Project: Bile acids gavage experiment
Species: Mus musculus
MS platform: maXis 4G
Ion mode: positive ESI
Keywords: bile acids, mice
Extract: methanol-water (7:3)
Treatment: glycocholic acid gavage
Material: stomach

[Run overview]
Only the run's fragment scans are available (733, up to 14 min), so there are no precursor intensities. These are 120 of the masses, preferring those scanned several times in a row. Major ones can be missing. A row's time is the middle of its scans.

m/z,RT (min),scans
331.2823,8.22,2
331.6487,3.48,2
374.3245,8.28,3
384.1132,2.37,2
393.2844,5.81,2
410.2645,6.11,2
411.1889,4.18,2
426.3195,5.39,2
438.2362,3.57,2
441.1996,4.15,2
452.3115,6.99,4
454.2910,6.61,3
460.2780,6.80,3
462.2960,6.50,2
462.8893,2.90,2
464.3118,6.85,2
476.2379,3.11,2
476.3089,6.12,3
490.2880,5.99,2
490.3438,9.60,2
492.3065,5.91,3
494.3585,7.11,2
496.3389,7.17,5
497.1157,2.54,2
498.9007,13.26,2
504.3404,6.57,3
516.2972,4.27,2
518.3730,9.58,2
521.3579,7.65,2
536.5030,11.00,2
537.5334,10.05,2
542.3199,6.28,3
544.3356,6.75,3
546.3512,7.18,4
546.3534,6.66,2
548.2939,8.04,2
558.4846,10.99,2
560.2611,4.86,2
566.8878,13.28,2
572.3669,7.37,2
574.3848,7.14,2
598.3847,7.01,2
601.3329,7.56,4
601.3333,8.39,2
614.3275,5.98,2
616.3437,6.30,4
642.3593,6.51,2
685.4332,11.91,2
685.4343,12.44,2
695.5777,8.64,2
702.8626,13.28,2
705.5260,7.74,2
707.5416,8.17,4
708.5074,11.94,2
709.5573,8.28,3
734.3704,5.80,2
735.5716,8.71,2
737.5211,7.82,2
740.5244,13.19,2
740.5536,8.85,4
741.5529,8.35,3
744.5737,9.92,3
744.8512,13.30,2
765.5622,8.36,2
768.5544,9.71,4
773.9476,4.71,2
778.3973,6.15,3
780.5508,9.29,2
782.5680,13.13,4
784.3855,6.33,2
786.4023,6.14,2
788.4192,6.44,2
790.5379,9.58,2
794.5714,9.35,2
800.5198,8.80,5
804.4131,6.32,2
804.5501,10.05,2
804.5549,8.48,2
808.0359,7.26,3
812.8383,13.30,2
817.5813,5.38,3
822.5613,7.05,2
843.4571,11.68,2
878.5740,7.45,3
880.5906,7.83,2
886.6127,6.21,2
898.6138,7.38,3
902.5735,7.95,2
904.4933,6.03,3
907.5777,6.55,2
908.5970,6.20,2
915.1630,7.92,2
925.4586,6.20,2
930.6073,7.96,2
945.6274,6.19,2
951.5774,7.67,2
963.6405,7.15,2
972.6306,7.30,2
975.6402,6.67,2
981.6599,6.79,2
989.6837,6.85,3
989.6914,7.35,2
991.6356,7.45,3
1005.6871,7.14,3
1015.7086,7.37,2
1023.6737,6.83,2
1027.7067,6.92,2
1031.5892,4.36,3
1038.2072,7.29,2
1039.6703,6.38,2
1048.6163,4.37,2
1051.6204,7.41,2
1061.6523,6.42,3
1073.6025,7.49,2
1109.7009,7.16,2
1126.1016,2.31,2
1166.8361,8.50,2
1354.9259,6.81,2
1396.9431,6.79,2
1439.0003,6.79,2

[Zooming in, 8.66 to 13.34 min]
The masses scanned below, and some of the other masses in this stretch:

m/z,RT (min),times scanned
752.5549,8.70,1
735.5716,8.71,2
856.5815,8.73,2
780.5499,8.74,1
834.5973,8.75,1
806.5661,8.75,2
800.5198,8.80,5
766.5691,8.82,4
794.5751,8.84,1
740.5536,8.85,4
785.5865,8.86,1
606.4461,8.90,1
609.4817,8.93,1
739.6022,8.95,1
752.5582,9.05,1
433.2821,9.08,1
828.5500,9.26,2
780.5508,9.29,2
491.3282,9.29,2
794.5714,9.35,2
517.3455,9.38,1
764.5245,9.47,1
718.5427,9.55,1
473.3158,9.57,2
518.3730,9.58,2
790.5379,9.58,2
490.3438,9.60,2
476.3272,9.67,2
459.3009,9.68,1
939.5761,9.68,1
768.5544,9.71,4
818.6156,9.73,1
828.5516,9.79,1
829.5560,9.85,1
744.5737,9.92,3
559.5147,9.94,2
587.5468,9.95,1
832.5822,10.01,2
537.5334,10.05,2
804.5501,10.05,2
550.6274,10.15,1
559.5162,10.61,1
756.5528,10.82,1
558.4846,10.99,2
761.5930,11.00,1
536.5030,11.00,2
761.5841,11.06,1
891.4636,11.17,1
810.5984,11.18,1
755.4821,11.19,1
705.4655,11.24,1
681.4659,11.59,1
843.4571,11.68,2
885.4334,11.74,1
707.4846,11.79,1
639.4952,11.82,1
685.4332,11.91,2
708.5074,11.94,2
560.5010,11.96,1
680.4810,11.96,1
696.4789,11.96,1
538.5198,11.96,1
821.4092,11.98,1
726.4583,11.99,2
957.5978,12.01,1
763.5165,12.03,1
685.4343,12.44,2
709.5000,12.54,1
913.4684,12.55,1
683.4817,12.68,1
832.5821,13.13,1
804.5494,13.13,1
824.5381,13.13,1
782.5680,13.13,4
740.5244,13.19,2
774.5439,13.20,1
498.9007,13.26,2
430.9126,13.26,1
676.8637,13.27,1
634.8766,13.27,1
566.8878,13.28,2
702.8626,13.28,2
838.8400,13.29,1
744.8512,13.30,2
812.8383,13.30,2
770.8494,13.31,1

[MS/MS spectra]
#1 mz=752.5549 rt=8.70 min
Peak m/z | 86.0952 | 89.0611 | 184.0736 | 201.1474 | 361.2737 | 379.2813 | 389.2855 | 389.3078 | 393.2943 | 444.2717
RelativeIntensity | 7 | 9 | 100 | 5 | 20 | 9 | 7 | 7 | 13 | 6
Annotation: Ion formula C43H79NO7P+; adduct and structure open. Estimated probability 0.91.
Peak assignments: 389.2855: C28H37O+; 361.2737: C23H37O3+

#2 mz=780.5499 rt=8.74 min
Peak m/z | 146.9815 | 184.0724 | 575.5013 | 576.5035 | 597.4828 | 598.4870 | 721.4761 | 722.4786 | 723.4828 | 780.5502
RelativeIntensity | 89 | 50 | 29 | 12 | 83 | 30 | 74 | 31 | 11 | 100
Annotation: Tentatively the lipid PC 34:2 (C42H80NO8P, [M+Na]+). Estimated probability 0.61.
Peak assignments: 780.5502: precursor; 721.4761: C39H71NaO8P+ (loss of C3H9N); 146.9815: C2H5NaO4P+

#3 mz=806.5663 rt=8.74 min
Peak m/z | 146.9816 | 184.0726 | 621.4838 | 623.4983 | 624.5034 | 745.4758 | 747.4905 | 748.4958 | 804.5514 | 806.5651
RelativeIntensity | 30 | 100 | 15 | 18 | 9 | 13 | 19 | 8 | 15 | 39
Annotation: Likely formula C46H80NO8P ([M+H]+, ion C46H81NO8P+). Estimated probability 0.92. Class: Glycerophospholipids.
Peak assignments: 806.5651: precursor; 621.4838: C34H70O7P+ (loss of C12H11NO)

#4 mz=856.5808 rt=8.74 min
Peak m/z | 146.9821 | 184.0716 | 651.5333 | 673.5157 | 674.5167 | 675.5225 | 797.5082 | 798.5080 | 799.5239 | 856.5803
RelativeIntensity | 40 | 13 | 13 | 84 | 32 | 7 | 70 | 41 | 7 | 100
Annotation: Likely formula C48H84NO8P ([M+Na]+, ion C48H84NNaO8P+). Estimated probability 0.94. Class: Glycerophospholipids.
Peak assignments: 856.5803: precursor; 799.5239: C45H77NaO8P+ (loss of C3H7N); 798.5080: C44H74NNaO8P+ (loss of C4H10); 797.5082: C45H75NaO8P+ (loss of C3H9N); 146.9821: C2H5NaO4P+

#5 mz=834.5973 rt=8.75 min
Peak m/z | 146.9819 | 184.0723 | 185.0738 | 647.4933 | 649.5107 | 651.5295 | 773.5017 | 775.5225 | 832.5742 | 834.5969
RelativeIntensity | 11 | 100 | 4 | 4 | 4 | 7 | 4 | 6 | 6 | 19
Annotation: Elutes with scan 4, and the two masses fit one molecule, C48H84NO8P, as [M+Na]+ there and [M+H]+ here. So this ion is probably C48H85NO8P+.

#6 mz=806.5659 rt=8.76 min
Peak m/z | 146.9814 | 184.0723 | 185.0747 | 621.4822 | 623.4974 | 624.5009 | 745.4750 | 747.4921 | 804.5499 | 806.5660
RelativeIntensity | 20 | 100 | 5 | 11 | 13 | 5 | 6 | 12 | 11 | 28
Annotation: Ion formula C46H81NO8P+; adduct and structure open. Estimated probability 0.97. Class: Glycerophospholipids.
Peak assignments: 806.5660: precursor; 621.4822: C34H70O7P+ (loss of C12H11NO)

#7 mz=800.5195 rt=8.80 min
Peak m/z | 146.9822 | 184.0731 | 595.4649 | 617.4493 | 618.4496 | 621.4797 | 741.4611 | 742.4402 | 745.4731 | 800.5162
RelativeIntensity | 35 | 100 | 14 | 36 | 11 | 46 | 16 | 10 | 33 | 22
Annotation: Best ion formula, uncertain: C44H76NNaO8P+. Estimated probability 0.76. Class: Glycerophospholipids.
Peak assignments: 800.5162: precursor; 742.4402: C40H66NNaO8P+ (loss of C4H10); 146.9822: C2H5NaO4P+

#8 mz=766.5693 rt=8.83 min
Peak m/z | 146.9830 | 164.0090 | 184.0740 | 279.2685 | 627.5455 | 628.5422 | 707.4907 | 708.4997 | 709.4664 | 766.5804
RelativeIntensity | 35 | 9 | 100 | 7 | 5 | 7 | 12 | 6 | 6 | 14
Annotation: Ion formula C44H81NO7P+; adduct and structure open. Estimated probability 0.98.
Peak assignments: 766.5804: precursor; 708.4997: C40H71NO7P+ (loss of C4H10); 628.5422: C37H75NO4P+ (loss of C7H6O3); 627.5455: C38H76O4P+ (loss of C6H5NO3); 279.2685: C19H35O+

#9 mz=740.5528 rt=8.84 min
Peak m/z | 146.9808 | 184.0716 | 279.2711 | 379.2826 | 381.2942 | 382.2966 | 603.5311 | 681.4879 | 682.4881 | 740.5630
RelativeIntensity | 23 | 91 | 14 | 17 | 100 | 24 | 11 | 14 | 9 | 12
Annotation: Best ion formula, uncertain: C42H79NO7P+.

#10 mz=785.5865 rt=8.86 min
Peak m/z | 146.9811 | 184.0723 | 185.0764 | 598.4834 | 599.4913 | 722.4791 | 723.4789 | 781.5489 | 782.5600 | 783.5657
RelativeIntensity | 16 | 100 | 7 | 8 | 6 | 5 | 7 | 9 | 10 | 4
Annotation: Best ion formula, uncertain: C44H83NO8P+. What was isolated is the M+1 isotope of that ion. Estimated probability 0.53.

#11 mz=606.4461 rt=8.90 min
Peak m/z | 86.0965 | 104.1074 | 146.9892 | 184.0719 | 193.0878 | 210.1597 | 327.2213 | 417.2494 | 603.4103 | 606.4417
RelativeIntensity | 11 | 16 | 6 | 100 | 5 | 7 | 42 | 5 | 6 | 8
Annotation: Fragments are those of a lysophosphatidylcholine. Mass fits LPC 24:1, C32H64NO7P, as [M+H]+.
Peak assignments: 327.2213: C21H29NO2+•; 104.1074: C5H14NO+; 86.0965: C5H12N+

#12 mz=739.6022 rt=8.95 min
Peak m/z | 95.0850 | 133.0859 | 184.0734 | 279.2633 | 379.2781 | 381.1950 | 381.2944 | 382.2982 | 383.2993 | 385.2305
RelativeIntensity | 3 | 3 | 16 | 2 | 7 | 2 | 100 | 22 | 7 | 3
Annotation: Ion formula C42H84NaO8+; adduct and structure open. This scan alone may not settle the call.

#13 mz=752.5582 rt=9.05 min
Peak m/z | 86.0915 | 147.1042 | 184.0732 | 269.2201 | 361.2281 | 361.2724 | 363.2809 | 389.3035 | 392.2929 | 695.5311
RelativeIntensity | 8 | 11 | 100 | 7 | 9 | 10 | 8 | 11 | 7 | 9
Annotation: Best ion formula, uncertain: C43H79NO7P+. Estimated probability 0.76. Class: Glycerophospholipids.
Peak assignments: 389.3035: C25H41O3+; 361.2724: C23H37O3+; 147.1042: C10H13N+•

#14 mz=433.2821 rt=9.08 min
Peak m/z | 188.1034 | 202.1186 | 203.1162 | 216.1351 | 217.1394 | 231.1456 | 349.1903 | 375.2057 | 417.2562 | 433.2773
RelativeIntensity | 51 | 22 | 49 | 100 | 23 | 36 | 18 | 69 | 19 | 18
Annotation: Ion formula C28H37N2O2+; adduct and structure open. This scan alone may not settle the call. Some main peaks are unassigned, so the spectrum may be mixed.

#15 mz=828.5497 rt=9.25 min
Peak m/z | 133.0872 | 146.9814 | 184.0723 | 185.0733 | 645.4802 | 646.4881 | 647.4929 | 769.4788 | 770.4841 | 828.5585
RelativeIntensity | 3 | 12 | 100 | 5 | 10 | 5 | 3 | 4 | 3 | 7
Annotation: Best ion formula, uncertain: C46H80NNaO8P+. Estimated probability 0.89. Class: Glycerophospholipids.
Peak assignments: 828.5585: precursor; 769.4788: C43H71NaO8P+ (loss of C3H9N); 146.9814: C2H5NaO4P+

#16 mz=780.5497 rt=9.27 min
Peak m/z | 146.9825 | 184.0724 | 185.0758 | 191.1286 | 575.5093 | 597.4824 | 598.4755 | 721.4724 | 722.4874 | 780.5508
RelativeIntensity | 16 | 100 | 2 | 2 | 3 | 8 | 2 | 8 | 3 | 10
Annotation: Best ion formula, uncertain: C42H80NNaO8P+. Estimated probability 0.62. Class: Glycerophospholipids.
Peak assignments: 780.5508: precursor; 146.9825: C2H5NaO4P+

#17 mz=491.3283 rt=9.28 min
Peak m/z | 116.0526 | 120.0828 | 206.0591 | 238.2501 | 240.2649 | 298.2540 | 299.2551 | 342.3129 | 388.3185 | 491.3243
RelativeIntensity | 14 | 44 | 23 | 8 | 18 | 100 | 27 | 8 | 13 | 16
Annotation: Likely formula C28H46N2O3S ([M+H]+, ion C28H47N2O3S+). Estimated probability 0.94. Class: Carboxylic acids and derivatives.
Peak assignments: 388.3185: C26H44S+•; 298.2540: C21H32N+ (loss of C7H15NO3S); 206.0591: C14H8NO+; 116.0526: C5H10NS+
Candidates for C28H46N2O3S [M+H]+, with the chance of each: 19% CCCCCCCCCCCCCCCC1NC(C(=O)NC(Cc2ccccc2)C(=O)O)CS1 (in silico); 81% not listed

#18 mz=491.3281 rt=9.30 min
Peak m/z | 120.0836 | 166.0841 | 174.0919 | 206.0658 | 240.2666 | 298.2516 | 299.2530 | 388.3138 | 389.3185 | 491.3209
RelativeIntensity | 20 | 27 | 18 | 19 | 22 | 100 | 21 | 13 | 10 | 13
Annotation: Likely formula C28H46N2O3S ([M+H]+, ion C28H47N2O3S+). Estimated probability 0.94. Class: Carboxylic acids and derivatives.
Peak assignments: 298.2516: C21H32N+ (loss of C7H15NO3S); 174.0919: C11H12NO+; 120.0836: C5H14NS+
Candidates for C28H46N2O3S [M+H]+, with the chance of each: 19% CCCCCCCCCCCCCCCC1NC(C(=O)NC(Cc2ccccc2)C(=O)O)CS1 (in silico); 81% not listed

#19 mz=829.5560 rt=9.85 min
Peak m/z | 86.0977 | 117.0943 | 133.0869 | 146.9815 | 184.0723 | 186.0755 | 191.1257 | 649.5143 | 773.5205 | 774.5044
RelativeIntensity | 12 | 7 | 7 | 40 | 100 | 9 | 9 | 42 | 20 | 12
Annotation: Best ion formula, uncertain: C48H79NO8P+. What was isolated is the M+1 isotope of that ion. Estimated probability 0.69.

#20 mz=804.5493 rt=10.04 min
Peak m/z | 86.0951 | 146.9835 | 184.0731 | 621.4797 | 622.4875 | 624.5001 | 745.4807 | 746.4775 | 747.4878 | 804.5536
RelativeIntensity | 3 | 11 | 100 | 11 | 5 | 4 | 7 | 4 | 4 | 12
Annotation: [M+H]+ of PC 38:7, C46H78NO8P. Estimated probability 0.92.
Peak assignments: 804.5536: precursor; 745.4807: C43H70O8P+ (loss of C3H9N); 146.9835: C4H4O4P+

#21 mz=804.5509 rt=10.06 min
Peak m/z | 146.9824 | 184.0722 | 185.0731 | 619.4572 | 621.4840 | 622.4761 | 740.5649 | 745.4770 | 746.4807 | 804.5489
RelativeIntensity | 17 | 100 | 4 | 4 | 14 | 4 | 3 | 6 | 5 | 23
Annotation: Ion formula C46H79NO8P+; adduct and structure open. Estimated probability 0.94. Class: Glycerophospholipids.
Peak assignments: 804.5489: precursor; 746.4807: C42H69NO8P+ (loss of C4H10); 745.4770: C43H70O8P+ (loss of C3H9N); 621.4840: C34H70O7P+ (loss of C12H9NO)

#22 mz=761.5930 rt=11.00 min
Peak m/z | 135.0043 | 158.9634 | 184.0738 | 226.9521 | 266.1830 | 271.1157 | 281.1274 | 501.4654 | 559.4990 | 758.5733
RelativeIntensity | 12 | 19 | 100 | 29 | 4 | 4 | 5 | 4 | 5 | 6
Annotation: Tentatively the lipid SM 40:5;O2 (C45H83N2O6P, [M+H-H2O]+). Estimated probability 0.59.

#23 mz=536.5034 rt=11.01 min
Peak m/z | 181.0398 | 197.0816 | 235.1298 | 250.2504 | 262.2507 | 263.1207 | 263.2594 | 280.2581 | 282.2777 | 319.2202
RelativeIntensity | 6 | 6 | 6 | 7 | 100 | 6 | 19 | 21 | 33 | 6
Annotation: Best ion formula, uncertain: C34H66NO3+. This scan alone may not settle the call.

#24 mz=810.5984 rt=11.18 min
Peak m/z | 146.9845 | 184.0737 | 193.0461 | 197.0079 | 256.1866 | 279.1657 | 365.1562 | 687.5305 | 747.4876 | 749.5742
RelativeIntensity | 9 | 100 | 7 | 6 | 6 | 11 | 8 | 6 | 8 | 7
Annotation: [M+H]+ of PC 38:4, C46H84NO8P. Estimated probability 1.00.
Peak assignments: 687.5305: C39H76O7P+ (loss of C7H9NO); 146.9845: C4H4O4P+

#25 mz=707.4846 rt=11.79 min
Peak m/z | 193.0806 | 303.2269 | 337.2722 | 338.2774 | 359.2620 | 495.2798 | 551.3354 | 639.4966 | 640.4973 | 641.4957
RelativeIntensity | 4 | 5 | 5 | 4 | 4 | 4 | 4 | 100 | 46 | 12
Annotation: Best ion formula, uncertain: C42H68NaO7+. Another ion of the same compound would help confirm this. Estimated probability 0.52.

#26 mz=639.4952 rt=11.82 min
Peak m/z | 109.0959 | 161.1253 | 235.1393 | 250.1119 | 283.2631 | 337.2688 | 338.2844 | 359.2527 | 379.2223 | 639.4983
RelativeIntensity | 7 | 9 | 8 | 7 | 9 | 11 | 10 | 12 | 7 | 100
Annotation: Best ion formula, uncertain: C41H67O5+. This scan alone may not settle the call.

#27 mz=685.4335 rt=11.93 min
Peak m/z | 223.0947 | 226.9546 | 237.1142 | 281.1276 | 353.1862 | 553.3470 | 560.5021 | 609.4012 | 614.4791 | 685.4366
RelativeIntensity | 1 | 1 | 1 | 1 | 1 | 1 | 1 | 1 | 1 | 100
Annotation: Best ion formula, uncertain: C42H63NaO4P+. Another ion of the same compound would help confirm this.

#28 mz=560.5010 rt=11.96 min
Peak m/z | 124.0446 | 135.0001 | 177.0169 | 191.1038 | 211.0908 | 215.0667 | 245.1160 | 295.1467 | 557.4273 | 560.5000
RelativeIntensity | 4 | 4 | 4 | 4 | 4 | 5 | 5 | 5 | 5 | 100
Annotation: Best ion formula, uncertain: C34H67NNaO3+. Another ion of the same compound would help confirm this.

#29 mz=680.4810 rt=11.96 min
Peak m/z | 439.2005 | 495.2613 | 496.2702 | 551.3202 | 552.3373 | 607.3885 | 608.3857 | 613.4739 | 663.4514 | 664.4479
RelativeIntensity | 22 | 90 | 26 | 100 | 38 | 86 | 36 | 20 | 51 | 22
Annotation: Best ion formula, uncertain: C42H67NO4P+. This scan alone may not settle the call. Estimated probability 0.75.
Peak assignments: 664.4479: C41H63NO4P+ (loss of CH4); 663.4514: C42H64O4P+ (loss of NH3); 613.4739: C39H66O3P+ (loss of C3HNO); 608.3857: C37H55NO4P+ (loss of C5H12); 607.3885: C38H56O4P+ (loss of C4H11N); 552.3373: C34H49O4P+•

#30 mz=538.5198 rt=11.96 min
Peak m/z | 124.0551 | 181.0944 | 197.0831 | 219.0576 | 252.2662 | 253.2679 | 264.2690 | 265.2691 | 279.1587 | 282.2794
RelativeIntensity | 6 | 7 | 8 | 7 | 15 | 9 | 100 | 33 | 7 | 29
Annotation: [M+H]+ of Cer 18:1;O2/16:0, C34H67NO3 (rule-based lipid annotation). Double-bond positions are not determined.
Peak assignments: 282.2794: C18H36NO+; 264.2690: C18H34N+

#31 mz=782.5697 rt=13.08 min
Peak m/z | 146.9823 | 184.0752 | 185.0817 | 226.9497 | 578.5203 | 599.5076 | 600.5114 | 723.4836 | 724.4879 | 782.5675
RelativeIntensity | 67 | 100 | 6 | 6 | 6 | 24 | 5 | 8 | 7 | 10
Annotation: Ion formula C42H82NNaO8P+; adduct and structure open. Estimated probability 0.97. Class: Glycerophospholipids.
Peak assignments: 782.5675: precursor; 724.4879: C38H72NNaO8P+ (loss of C4H10); 599.5076: C39H67O4+; 185.0817: C9H13O4+; 146.9823: C2H5NaO4P+

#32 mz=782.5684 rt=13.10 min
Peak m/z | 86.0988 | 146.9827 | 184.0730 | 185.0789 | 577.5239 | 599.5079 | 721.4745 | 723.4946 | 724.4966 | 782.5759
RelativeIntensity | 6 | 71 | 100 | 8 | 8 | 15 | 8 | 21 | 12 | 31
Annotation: Ion formula C42H82NNaO8P+; adduct and structure open. Estimated probability 0.97. Class: Glycerophospholipids.
Peak assignments: 782.5759: precursor; 723.4946: C39H73NaO8P+ (loss of C3H9N); 146.9827: C2H5NaO4P+

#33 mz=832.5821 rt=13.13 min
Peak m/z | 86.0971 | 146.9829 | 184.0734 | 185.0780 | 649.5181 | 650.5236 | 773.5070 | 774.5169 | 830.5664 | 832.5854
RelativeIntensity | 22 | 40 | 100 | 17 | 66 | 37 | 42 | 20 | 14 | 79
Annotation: Best ion formula, uncertain: C46H84NNaO8P+. Estimated probability 0.61. Class: Glycerophospholipids.
Peak assignments: 832.5854: precursor; 774.5169: C43H76NaO8P+•; 773.5070: C43H75NaO8P+ (loss of C3H9N); 650.5236: C37H74NNaO4P+ (loss of C9H10O4); 86.0971: C5H12N+

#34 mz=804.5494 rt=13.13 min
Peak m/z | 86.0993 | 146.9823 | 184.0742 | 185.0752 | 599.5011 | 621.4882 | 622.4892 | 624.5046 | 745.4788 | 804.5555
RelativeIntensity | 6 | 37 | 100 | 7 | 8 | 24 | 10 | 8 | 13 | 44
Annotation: Likely the lipid PC 38:7 (C46H78NO8P, [M+H]+). Estimated probability 0.89.
Peak assignments: 804.5555: precursor; 745.4788: C43H70O8P+ (loss of C3H9N); 599.5011: C39H67O4+

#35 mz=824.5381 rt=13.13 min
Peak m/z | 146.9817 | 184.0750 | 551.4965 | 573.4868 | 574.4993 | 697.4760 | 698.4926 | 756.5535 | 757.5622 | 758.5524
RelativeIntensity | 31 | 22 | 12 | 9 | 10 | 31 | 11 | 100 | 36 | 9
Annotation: Best ion formula, uncertain: C43H80NNaO10P+. Another ion of the same compound would help confirm this. Estimated probability 0.75.
Peak assignments: 757.5622: C42H80NO8P+•; 697.4760: C37H71NaO8P+ (loss of C6H9NO2); 146.9817: C2H5NaO4P+

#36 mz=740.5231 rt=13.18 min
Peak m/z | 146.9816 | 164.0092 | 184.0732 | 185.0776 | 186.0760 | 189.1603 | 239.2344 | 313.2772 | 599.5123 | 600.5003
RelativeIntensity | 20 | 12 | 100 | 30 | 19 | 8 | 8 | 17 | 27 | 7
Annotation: Best ion formula, uncertain: C41H75NO8P+. Estimated probability 0.69. Class: Glycerophospholipids.
Peak assignments: 600.5003: C38H66NO4+ (loss of C3H9O4P); 313.2772: C22H35N+•

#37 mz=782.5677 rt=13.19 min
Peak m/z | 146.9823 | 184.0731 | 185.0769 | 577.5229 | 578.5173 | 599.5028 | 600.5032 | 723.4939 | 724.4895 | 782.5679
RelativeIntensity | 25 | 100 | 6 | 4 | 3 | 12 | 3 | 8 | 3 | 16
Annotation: Ion formula C42H82NNaO8P+; adduct and structure open. Estimated probability 0.97. Class: Glycerophospholipids.
Peak assignments: 782.5679: precursor; 723.4939: C39H73NaO8P+ (loss of C3H9N); 146.9823: C2H5NaO4P+

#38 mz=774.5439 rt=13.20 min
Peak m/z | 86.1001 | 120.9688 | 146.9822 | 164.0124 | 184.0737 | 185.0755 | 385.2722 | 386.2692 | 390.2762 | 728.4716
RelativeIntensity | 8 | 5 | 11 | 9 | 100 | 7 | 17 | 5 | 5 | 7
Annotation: Best ion formula, uncertain: C45H77NO7P+.
Peak assignments: 390.2762: C20H41NO4P+; 120.9688: C2H2O4P+

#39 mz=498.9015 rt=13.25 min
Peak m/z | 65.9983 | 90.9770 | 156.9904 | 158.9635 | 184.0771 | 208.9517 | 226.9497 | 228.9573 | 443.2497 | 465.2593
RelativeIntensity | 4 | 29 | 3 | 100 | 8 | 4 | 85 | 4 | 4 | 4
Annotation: Likely salt cluster ion. Estimated probability 0.80.

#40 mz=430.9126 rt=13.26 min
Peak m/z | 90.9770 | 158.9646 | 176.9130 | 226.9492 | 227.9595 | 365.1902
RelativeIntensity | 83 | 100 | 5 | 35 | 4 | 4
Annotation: Likely salt cluster ion. Estimated probability 0.84.

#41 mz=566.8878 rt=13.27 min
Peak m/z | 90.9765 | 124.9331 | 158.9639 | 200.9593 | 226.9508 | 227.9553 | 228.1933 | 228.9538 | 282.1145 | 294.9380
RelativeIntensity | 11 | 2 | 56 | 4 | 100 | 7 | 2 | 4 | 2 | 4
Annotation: Likely salt cluster ion. Estimated probability 0.80.

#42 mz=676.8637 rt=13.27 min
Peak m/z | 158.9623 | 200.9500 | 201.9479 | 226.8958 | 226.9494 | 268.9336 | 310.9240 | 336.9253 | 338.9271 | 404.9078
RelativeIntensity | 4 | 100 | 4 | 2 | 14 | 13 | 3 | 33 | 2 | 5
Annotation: Likely inorganic or metal-containing ion. Estimated probability 0.80.

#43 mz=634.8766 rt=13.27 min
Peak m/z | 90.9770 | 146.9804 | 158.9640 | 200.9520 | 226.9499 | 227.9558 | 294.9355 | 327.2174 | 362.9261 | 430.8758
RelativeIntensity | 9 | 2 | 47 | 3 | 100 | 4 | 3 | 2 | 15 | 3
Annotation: Likely salt cluster ion. Estimated probability 0.80.

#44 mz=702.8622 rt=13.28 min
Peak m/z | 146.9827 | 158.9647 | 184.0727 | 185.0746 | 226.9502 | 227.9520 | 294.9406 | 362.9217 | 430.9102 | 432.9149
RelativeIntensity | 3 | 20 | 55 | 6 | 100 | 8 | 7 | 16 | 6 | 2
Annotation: Likely salt cluster ion. This scan alone may not settle the call. Estimated probability 0.89.

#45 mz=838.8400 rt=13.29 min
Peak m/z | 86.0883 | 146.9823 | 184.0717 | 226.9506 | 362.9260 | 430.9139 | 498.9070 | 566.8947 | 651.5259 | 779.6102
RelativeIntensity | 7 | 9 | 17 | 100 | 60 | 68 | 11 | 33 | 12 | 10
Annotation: Likely salt cluster ion. Estimated probability 0.71.

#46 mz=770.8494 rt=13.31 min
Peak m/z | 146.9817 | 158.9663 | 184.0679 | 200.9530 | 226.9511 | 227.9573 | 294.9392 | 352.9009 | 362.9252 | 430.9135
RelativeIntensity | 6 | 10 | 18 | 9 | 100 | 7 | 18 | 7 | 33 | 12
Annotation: Likely salt cluster ion. Estimated probability 0.90.

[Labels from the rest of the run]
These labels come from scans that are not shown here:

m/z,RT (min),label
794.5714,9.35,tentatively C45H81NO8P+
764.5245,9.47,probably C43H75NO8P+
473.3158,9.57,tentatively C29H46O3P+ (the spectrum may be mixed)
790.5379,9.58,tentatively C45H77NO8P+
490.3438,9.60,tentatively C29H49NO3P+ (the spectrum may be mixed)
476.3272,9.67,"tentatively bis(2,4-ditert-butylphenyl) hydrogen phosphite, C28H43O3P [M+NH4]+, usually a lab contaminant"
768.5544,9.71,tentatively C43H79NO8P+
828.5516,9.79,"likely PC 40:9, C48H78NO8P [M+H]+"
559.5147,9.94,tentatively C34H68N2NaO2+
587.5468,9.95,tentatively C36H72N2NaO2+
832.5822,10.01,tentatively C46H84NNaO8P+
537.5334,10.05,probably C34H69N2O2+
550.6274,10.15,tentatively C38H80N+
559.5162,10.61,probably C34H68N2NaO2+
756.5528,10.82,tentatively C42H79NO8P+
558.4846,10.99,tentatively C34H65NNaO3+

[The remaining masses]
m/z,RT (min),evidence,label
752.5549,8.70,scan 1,C43H79NO7P+
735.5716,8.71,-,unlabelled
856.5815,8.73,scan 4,probably C48H84NO8P [M+Na]+
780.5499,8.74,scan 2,"tentatively PC 34:2, C42H80NO8P [M+Na]+"
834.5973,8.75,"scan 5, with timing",probably [M+H]+ of the molecule that gives 856.5815 (C48H84NO8P)
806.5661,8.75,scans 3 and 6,probably C46H80NO8P [M+H]+
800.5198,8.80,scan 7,tentatively C44H76NNaO8P+
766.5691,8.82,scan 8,C44H81NO7P+
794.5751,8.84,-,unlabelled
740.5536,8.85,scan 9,tentatively C42H79NO7P+
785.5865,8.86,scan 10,perhaps an isotope peak of C44H83NO8P+
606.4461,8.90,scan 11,"LPC 24:1, C32H64NO7P [M+H]+"
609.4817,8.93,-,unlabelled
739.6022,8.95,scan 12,probably C42H84NaO8+
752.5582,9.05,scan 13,tentatively C43H79NO7P+
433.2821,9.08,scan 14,probably C28H37N2O2+ (the spectrum may be mixed)
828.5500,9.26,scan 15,tentatively C46H80NNaO8P+
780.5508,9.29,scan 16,tentatively C42H80NNaO8P+
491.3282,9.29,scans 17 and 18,probably C28H46N2O3S [M+H]+
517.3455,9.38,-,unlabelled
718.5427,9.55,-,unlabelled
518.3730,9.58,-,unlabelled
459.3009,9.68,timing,"probably [M+H]+ of the molecule that gives 476.3272 (C28H43O3P), usually a lab contaminant"
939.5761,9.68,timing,"probably [2M+Na]+ of the molecule that gives 476.3272 (C28H43O3P), usually a lab contaminant"
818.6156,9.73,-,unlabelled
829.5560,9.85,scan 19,perhaps an isotope peak of C48H79NO8P+
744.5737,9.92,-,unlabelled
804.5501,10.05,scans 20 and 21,"PC 38:7, C46H78NO8P [M+H]+"
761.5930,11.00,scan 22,"tentatively SM 40:5;O2, C45H83N2O6P [M+H-H2O]+"
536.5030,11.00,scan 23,tentatively C34H66NO3+
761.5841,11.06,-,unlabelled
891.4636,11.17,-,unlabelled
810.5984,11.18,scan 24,"PC 38:4, C46H84NO8P [M+H]+"
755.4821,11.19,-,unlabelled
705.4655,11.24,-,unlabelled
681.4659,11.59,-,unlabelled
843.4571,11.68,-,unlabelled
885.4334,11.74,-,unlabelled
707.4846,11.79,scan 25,tentatively C42H68NaO7+
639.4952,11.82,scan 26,tentatively C41H67O5+
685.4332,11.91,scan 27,tentatively C42H63NaO4P+
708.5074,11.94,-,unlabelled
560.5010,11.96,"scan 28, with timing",probably [M+Na]+ of the molecule that gives 538.5198 (Cer 18:1;O2/16:0)
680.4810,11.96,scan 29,tentatively C42H67NO4P+
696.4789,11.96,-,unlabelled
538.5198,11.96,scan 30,"Cer 18:1;O2/16:0, C34H67NO3 [M+H]+"
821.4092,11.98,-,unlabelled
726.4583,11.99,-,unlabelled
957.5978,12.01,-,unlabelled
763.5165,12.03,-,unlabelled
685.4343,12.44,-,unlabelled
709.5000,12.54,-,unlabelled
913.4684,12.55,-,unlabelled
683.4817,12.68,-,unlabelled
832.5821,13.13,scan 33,tentatively C46H84NNaO8P+
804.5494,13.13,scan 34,"likely PC 38:7, C46H78NO8P [M+H]+"
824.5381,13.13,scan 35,tentatively C43H80NNaO10P+
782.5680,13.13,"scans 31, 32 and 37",C42H82NNaO8P+
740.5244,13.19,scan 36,tentatively C41H75NO8P+
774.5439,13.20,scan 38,tentatively C45H77NO7P+
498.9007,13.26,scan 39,probably a salt cluster ion
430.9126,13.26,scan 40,probably a salt cluster ion
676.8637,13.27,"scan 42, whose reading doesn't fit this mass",unlabelled
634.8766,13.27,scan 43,probably a salt cluster ion
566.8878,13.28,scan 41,probably a salt cluster ion
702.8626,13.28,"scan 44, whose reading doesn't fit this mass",unlabelled
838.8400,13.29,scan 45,probably a salt cluster ion
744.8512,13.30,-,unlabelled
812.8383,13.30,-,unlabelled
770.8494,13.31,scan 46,probably a salt cluster ion

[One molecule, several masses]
- At 8.73 min, 2 masses probably come from one molecule, C48H84NO8P: 856.5815 [M+Na]+ and 834.5973 [M+H]+.
- At 9.67 min, 3 masses probably come from one molecule, tentatively bis(2,4-ditert-butylphenyl) hydrogen phosphite (C28H43O3P), usually a lab contaminant: 476.3272 [M+NH4]+, 459.3009 [M+H]+ and 939.5761 [2M+Na]+.
- At 11.96 min, 2 masses probably come from one molecule, Cer 18:1;O2/16:0 (C34H67NO3): 538.5198 [M+H]+ and 560.5010 [M+Na]+.